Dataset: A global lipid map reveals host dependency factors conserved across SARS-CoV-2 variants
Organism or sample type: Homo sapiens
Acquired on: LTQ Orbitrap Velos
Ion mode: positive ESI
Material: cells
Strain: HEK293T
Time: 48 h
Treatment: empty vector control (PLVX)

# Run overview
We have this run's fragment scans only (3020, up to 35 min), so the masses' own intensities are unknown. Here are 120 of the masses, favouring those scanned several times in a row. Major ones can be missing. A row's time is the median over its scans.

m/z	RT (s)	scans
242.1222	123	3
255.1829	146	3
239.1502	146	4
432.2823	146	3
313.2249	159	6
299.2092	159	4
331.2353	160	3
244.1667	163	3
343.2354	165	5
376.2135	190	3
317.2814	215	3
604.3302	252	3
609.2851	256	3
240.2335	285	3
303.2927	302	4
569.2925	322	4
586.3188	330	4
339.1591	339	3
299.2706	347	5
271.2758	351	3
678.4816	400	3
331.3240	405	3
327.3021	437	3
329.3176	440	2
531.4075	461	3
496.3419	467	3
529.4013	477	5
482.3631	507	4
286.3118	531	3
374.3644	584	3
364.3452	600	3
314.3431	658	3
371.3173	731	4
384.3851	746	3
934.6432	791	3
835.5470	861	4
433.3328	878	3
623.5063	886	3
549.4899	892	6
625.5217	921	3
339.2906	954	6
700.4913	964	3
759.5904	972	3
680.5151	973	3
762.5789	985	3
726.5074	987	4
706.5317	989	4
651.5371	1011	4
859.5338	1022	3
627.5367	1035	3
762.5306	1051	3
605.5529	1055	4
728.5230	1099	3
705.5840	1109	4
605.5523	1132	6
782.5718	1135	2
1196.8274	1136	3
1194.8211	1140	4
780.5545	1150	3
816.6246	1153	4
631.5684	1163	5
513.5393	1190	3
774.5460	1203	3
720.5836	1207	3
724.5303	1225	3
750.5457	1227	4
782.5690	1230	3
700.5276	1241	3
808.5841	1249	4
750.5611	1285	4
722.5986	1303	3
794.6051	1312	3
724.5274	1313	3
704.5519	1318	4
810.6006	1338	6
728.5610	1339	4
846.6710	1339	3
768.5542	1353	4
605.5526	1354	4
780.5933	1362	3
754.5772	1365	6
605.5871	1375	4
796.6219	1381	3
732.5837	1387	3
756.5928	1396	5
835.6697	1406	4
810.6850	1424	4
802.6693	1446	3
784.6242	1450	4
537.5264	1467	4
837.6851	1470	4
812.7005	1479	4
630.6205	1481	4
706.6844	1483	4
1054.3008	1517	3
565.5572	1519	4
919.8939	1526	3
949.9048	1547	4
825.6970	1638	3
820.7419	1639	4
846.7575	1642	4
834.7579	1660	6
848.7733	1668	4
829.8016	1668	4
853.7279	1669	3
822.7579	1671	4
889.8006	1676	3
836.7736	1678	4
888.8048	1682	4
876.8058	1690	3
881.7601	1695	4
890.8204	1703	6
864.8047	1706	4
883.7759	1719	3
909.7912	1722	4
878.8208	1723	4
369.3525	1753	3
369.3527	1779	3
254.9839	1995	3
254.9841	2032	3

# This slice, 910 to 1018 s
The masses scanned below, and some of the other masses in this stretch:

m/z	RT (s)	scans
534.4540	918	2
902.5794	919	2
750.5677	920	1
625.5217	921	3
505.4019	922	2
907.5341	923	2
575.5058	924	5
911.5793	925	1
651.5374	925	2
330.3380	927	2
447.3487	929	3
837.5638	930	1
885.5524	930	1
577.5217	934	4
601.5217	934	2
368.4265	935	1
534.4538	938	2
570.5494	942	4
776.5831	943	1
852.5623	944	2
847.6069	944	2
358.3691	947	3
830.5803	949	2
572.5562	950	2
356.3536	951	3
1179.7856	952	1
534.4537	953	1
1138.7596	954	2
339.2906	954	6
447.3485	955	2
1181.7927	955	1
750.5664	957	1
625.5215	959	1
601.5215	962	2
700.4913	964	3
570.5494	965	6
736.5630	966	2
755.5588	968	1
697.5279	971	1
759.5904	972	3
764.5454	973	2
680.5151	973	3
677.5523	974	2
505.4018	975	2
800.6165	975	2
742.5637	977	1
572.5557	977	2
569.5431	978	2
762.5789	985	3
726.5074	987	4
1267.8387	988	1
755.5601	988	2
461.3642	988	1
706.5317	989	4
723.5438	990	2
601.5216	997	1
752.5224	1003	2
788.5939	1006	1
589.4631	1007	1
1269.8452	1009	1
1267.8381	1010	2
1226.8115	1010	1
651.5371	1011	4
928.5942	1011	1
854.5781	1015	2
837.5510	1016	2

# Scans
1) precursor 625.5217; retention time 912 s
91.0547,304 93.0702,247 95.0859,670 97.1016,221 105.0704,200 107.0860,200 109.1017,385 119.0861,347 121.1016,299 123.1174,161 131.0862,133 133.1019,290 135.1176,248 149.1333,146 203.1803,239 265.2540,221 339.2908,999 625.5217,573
Likely formula C41H70O5 ([M+H-H2O]+, ion C41H69O4+).
Assigned peaks: 625.5217: C41H69O4+ (precursor); 339.2908: C21H39O3+; 265.2540: C18H33O+; 203.1803: C15H23+; 149.1333: C11H17+; 135.1176: C10H15+; 133.1019: C10H13+; 131.0862: C10H11+; 123.1174: C9H15+; 121.1016: C9H13+; 119.0861: C9H11+; 109.1017: C8H13+; 107.0860: C8H11+; 105.0704: C8H9+; 97.1016: C7H13+; 95.0859: C7H11+; 93.0702: C7H9+; 91.0547: C7H7+

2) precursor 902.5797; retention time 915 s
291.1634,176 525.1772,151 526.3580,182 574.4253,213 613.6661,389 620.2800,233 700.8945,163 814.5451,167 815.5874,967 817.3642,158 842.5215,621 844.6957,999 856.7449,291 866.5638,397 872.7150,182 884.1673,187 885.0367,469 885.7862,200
Best ion formula, uncertain: C47H85NO13P+. A better scan would help confirm this.

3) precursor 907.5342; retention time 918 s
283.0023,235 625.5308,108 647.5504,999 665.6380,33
Likely formula C47H81O13P ([M+Na]+, ion C47H81NaO13P+). Class: Glycerophospholipids. A better scan would help confirm this.
Assigned peaks: 625.5308: C36H75NaO4P+

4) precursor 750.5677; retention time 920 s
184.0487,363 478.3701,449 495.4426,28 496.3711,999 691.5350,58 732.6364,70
Best ion formula, uncertain: C40H81NO9P+. A better scan would help confirm this.

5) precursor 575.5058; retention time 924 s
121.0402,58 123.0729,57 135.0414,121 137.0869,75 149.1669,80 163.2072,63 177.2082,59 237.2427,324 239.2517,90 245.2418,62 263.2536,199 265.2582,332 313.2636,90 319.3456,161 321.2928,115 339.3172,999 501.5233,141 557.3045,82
Best ion formula, uncertain: C37H67O4+. A better scan would help confirm this. Much of the strong signal is not assigned to this ion.

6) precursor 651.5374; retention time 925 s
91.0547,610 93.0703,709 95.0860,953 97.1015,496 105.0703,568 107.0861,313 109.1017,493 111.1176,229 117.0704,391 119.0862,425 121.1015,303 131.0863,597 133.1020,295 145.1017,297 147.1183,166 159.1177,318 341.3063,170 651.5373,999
Likely formula C43H72O5 ([M+H-H2O]+, ion C43H71O4+).
Assigned peaks: 651.5373: C43H71O4+ (precursor); 341.3063: C21H41O3+; 159.1177: C12H15+; 147.1183: C11H15+; 145.1017: C11H13+; 133.1020: C10H13+; 131.0863: C10H11+; 121.1015: C9H13+; 119.0862: C9H11+; 117.0704: C9H9+; 111.1176: C8H15+; 109.1017: C8H13+; 107.0861: C8H11+; 105.0703: C8H9+; 97.1015: C7H13+; 95.0860: C7H11+; 93.0703: C7H9+; 91.0547: C7H7+

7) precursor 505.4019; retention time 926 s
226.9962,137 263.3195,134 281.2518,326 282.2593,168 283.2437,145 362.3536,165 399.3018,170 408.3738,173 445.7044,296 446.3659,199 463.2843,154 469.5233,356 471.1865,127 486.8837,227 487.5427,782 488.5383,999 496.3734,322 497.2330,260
Best ion formula, uncertain: C30H53N2O4+. A better scan would help confirm this. Much of the strong signal is not assigned to this ion.

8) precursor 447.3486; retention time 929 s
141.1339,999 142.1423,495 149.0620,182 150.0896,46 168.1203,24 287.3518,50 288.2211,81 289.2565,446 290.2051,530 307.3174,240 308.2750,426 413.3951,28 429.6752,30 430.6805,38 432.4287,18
Best ion formula, uncertain: C28H47O4+. A better scan would help confirm this. Much of the strong signal is not assigned to this ion.

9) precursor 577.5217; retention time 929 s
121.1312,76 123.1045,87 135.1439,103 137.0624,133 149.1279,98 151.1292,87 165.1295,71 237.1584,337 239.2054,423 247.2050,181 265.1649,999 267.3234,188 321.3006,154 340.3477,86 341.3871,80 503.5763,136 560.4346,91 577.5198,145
Ion formula C37H69O4+; adduct and structure open. A better scan would help confirm this. Much of the strong signal is not assigned to this ion.

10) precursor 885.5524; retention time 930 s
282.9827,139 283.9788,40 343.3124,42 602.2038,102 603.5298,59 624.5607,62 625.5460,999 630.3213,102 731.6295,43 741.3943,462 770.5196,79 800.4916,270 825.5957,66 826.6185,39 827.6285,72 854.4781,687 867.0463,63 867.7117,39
Best ion formula, uncertain: C47H82O13P+. A better scan would help confirm this.

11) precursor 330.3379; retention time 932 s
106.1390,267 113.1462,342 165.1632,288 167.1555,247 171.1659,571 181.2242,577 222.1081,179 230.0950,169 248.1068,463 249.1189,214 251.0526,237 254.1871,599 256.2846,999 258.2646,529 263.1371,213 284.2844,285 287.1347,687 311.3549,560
Best ion formula, uncertain: C20H44NO2+. Much of the strong signal is not assigned to this ion.

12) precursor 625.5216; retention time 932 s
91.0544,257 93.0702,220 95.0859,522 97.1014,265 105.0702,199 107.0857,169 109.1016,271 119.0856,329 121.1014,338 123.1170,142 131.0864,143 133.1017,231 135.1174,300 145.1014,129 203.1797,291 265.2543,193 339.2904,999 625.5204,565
Likely formula C41H70O5 ([M+H-H2O]+, ion C41H69O4+).
Assigned peaks: 625.5204: C41H69O4+ (precursor); 339.2904: C21H39O3+; 265.2543: C18H33O+; 203.1797: C15H23+; 145.1014: C11H13+; 135.1174: C10H15+; 133.1017: C10H13+; 131.0864: C10H11+; 123.1170: C9H15+; 121.1014: C9H13+; 119.0856: C9H11+; 109.1016: C8H13+; 107.0857: C8H11+; 105.0702: C8H9+; 97.1014: C7H13+; 95.0859: C7H11+; 93.0702: C7H9+; 91.0544: C7H7+

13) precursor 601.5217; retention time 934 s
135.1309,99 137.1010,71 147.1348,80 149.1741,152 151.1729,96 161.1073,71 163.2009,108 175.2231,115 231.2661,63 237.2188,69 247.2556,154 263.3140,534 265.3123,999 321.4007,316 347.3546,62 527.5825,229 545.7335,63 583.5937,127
Best ion formula, uncertain: C39H69O4+. A better scan would help confirm this. Much of the strong signal is not assigned to this ion.

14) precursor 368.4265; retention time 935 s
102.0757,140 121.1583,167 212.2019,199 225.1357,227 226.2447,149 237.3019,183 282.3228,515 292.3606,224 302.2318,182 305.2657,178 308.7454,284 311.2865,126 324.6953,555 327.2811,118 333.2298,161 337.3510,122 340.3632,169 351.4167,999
Best ion formula, uncertain: C25H54N+. Much of the strong signal is not assigned to this ion.

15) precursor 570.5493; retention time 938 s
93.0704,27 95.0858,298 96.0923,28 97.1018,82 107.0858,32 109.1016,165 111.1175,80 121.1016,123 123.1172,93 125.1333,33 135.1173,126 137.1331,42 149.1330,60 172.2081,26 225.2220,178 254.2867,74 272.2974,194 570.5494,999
Small ions: 149.1330 C11H17+, 137.1331 C10H17+, 135.1173 C10H15+, 125.1333 C9H17+, 123.1172 C9H15+, 121.1016 C9H13+, 111.1175 C8H15+, 109.1016 C8H13+, 107.0858 C8H11+, 97.1018 C7H13+, 95.0858 C7H11+, 93.0704 C7H9+. No formula scored well. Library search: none.

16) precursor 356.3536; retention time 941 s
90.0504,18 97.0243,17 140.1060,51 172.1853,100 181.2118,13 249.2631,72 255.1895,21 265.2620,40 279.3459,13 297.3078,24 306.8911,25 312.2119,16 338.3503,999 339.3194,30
Best ion formula, uncertain: C22H46NO2+. Much of the strong signal is not assigned to this ion.

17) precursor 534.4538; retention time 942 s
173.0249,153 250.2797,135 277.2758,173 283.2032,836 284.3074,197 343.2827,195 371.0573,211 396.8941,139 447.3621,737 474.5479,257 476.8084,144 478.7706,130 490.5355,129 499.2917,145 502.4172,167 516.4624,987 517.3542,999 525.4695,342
Best ion formula, uncertain: C33H60NO4+. A better scan would help confirm this. Much of the strong signal is not assigned to this ion.

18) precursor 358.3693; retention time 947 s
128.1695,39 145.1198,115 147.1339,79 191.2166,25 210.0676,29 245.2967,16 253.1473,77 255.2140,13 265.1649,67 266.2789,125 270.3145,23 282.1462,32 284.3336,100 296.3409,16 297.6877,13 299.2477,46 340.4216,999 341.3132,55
Ion formula C22H48NO2+; adduct and structure open.

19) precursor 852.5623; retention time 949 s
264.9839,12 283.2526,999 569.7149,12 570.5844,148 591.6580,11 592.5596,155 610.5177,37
Best ion formula, uncertain: C43H83NO13P+.
Assigned peaks: 570.5844: C36H76NO3+

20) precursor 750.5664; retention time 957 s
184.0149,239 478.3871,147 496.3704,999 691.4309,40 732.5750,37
Best ion formula, uncertain: C40H81NO9P+. A better scan would help confirm this.

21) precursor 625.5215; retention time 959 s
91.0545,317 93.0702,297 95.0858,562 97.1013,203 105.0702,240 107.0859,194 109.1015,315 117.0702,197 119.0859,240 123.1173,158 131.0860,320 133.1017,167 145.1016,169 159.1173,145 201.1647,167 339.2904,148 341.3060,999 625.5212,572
Best ion formula, uncertain: C41H69O4+.
Assigned peaks: 625.5212: C41H69O4+ (precursor); 341.3060: C21H41O3+; 339.2904: C21H39O3+; 201.1647: C15H21+; 159.1173: C12H15+; 145.1016: C11H13+; 133.1017: C10H13+; 131.0860: C10H11+; 123.1173: C9H15+; 119.0859: C9H11+; 117.0702: C9H9+; 109.1015: C8H13+; 107.0859: C8H11+; 105.0702: C8H9+; 97.1013: C7H13+; 95.0858: C7H11+; 93.0702: C7H9+; 91.0545: C7H7+

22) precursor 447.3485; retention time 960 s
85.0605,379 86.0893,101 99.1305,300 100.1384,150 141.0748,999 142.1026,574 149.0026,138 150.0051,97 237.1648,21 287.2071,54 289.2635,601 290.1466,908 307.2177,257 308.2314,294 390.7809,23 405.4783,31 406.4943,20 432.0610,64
Best ion formula, uncertain: C28H47O4+. A better scan would help confirm this. Much of the strong signal is not assigned to this ion.

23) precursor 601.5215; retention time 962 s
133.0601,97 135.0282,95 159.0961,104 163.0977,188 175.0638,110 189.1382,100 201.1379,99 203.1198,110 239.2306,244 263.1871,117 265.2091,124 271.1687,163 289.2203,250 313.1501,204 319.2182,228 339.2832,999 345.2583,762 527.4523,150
Best ion formula, uncertain: C39H69O4+. A better scan would help confirm this. Much of the strong signal is not assigned to this ion.

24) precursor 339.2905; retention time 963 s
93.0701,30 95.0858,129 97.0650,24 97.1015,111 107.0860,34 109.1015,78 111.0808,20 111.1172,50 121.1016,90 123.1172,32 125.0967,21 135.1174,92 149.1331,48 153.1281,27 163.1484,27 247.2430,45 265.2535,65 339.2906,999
Likely formula C21H40O4 ([M+H-H2O]+, ion C21H39O3+).
Assigned peaks: 339.2906: C21H39O3+ (precursor); 265.2535: C18H33O+ (C3H6O2 lost); 247.2430: C18H31+ (C3H8O3 lost); 163.1484: C12H19+ (C9H20O3 lost); 153.1281: C10H17O+ (C11H22O2 lost); 149.1331: C11H17+ (C10H22O3 lost); 135.1174: C10H15+; 125.0967: C8H13O+; 123.1172: C9H15+; 121.1016: C9H13+; 111.1172: C8H15+; 111.0808: C7H11O+; 109.1015: C8H13+; 107.0860: C8H11+; 97.1015: C7H13+; 97.0650: C6H9O+; 95.0858: C7H11+; 93.0701: C7H9+

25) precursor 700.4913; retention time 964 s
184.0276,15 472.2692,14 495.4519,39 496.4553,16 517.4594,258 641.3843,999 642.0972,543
Best ion formula, uncertain: C36H72NNaO8P+. A better scan would help confirm this. Much of the strong signal is not assigned to this ion.

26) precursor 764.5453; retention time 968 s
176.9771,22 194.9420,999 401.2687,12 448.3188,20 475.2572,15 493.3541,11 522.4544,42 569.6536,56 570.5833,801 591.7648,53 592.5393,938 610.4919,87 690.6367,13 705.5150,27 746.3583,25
Best ion formula, uncertain: C40H79NO10P+. A better scan would help confirm this.
Assigned peaks: 570.5833: C36H76NO3+ (C4H3O7P lost); 522.4544: C32H60NO4+

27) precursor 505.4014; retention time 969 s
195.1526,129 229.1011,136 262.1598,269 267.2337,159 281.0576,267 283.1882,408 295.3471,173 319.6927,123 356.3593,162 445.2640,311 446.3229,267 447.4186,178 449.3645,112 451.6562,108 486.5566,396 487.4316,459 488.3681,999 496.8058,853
Best ion formula, uncertain: C30H53N2O4+. A better scan would help confirm this.

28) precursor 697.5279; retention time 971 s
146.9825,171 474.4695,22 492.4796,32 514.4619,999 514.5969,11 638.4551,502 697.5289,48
Lipid SM 32:1;O2 (C37H75N2O6P, [M+Na]+); chains and positions are not fixed.
Assigned peaks: 697.5289: C37H75N2NaO6P+ (precursor); 638.4551: C34H66NNaO6P+ (C3H9N lost); 146.9825: C2H5NaO4P+

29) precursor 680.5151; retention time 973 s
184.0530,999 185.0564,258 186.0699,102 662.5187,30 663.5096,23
Best ion formula, uncertain: C36H73NO8P+. What was isolated is the M+2 isotope of that ion.

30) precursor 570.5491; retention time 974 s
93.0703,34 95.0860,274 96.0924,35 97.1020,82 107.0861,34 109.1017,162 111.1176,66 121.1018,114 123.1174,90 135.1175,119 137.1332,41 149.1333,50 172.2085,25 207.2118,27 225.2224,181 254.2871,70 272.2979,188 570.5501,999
Small ions: 149.1333 C11H17+, 137.1332 C10H17+, 135.1175 C10H15+, 123.1174 C9H15+, 121.1018 C9H13+, 111.1176 C8H15+, 109.1017 C8H13+, 107.0861 C8H11+, 97.1020 C7H13+, 95.0860 C7H11+, 93.0703 C7H9+. No formula scored well. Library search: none.

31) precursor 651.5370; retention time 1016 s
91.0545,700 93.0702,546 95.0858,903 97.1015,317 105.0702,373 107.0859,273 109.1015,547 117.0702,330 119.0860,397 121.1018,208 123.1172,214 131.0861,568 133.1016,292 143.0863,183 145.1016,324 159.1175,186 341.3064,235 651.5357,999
Ion formula C43H71O4+; adduct and structure open.
Assigned peaks: 651.5357: C43H71O4+ (precursor); 341.3064: C21H41O3+; 159.1175: C12H15+; 145.1016: C11H13+; 143.0863: C11H11+; 133.1016: C10H13+; 131.0861: C10H11+; 123.1172: C9H15+; 121.1018: C9H13+; 119.0860: C9H11+; 117.0702: C9H9+; 109.1015: C8H13+; 107.0859: C8H11+; 105.0702: C8H9+; 97.1015: C7H13+; 95.0858: C7H11+; 93.0702: C7H9+; 91.0545: C7H7+

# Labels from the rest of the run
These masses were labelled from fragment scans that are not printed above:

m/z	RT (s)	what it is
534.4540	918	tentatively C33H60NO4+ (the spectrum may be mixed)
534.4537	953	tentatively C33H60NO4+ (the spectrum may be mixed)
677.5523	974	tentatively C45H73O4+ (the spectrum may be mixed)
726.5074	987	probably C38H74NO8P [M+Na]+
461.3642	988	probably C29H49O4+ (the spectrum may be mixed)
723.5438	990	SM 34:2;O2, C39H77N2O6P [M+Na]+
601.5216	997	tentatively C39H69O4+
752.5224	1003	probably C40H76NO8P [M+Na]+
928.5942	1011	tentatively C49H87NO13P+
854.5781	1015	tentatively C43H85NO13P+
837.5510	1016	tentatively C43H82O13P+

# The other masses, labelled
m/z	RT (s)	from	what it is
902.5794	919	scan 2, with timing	probably [M+NH4]+ of the molecule that gives 907.5341 (C47H81O13P)
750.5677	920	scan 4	tentatively C40H81NO9P+
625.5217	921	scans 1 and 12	probably C41H70O5 [M+H-H2O]+
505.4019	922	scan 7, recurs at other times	tentatively C30H53N2O4+ (the spectrum may be mixed) (perhaps background, or a peak's tail)
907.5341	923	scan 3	probably C47H81O13P [M+Na]+
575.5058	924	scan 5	tentatively C37H67O4+ (the spectrum may be mixed)
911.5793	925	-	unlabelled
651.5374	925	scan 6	probably C43H72O5 [M+H-H2O]+
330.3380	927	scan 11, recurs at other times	tentatively C20H44NO2+ (the spectrum may be mixed) (perhaps background, or a peak's tail)
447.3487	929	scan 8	tentatively C28H47O4+ (the spectrum may be mixed)
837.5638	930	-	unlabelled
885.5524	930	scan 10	tentatively C47H82O13P+
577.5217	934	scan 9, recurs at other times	probably C37H69O4+ (the spectrum may be mixed) (perhaps background, or a peak's tail)
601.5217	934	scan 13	tentatively C39H69O4+ (the spectrum may be mixed)
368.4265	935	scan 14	tentatively C25H54N+ (the spectrum may be mixed)
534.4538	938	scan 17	tentatively C33H60NO4+ (the spectrum may be mixed)
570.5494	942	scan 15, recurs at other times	unlabelled (perhaps background, or a peak's tail)
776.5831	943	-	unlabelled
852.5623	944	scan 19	tentatively C43H83NO13P+
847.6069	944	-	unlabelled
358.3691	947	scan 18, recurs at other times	probably C22H48NO2+ (perhaps background, or a peak's tail)
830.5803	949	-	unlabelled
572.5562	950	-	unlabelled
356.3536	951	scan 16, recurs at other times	tentatively C22H46NO2+ (the spectrum may be mixed) (perhaps background, or a peak's tail)
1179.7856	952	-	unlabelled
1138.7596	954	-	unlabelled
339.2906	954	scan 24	probably C21H40O4 [M+H-H2O]+
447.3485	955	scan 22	tentatively C28H47O4+ (the spectrum may be mixed)
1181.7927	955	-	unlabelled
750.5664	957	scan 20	tentatively C40H81NO9P+
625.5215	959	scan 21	tentatively C41H69O4+
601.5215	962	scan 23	tentatively C39H69O4+ (the spectrum may be mixed)
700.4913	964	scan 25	tentatively C36H72NNaO8P+ (the spectrum may be mixed)
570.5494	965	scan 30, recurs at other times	unlabelled (perhaps background, or a peak's tail)
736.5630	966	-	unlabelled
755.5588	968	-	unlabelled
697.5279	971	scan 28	SM 32:1;O2, C37H75N2O6P [M+Na]+
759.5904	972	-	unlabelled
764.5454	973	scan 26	tentatively C40H79NO10P+
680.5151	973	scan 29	perhaps an isotope peak of C36H73NO8P+
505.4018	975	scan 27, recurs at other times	tentatively C30H53N2O4+ (perhaps background, or a peak's tail)
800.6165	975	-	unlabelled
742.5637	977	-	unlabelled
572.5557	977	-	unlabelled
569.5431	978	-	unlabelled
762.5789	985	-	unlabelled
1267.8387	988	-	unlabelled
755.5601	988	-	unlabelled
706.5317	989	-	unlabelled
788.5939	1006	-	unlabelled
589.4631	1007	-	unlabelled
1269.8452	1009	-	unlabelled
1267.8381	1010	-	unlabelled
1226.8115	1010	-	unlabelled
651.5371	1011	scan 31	C43H71O4+

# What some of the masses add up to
- At 923 s, 2 masses probably come from one molecule, C47H81O13P: 907.5341 [M+Na]+ and 902.5794 [M+NH4]+.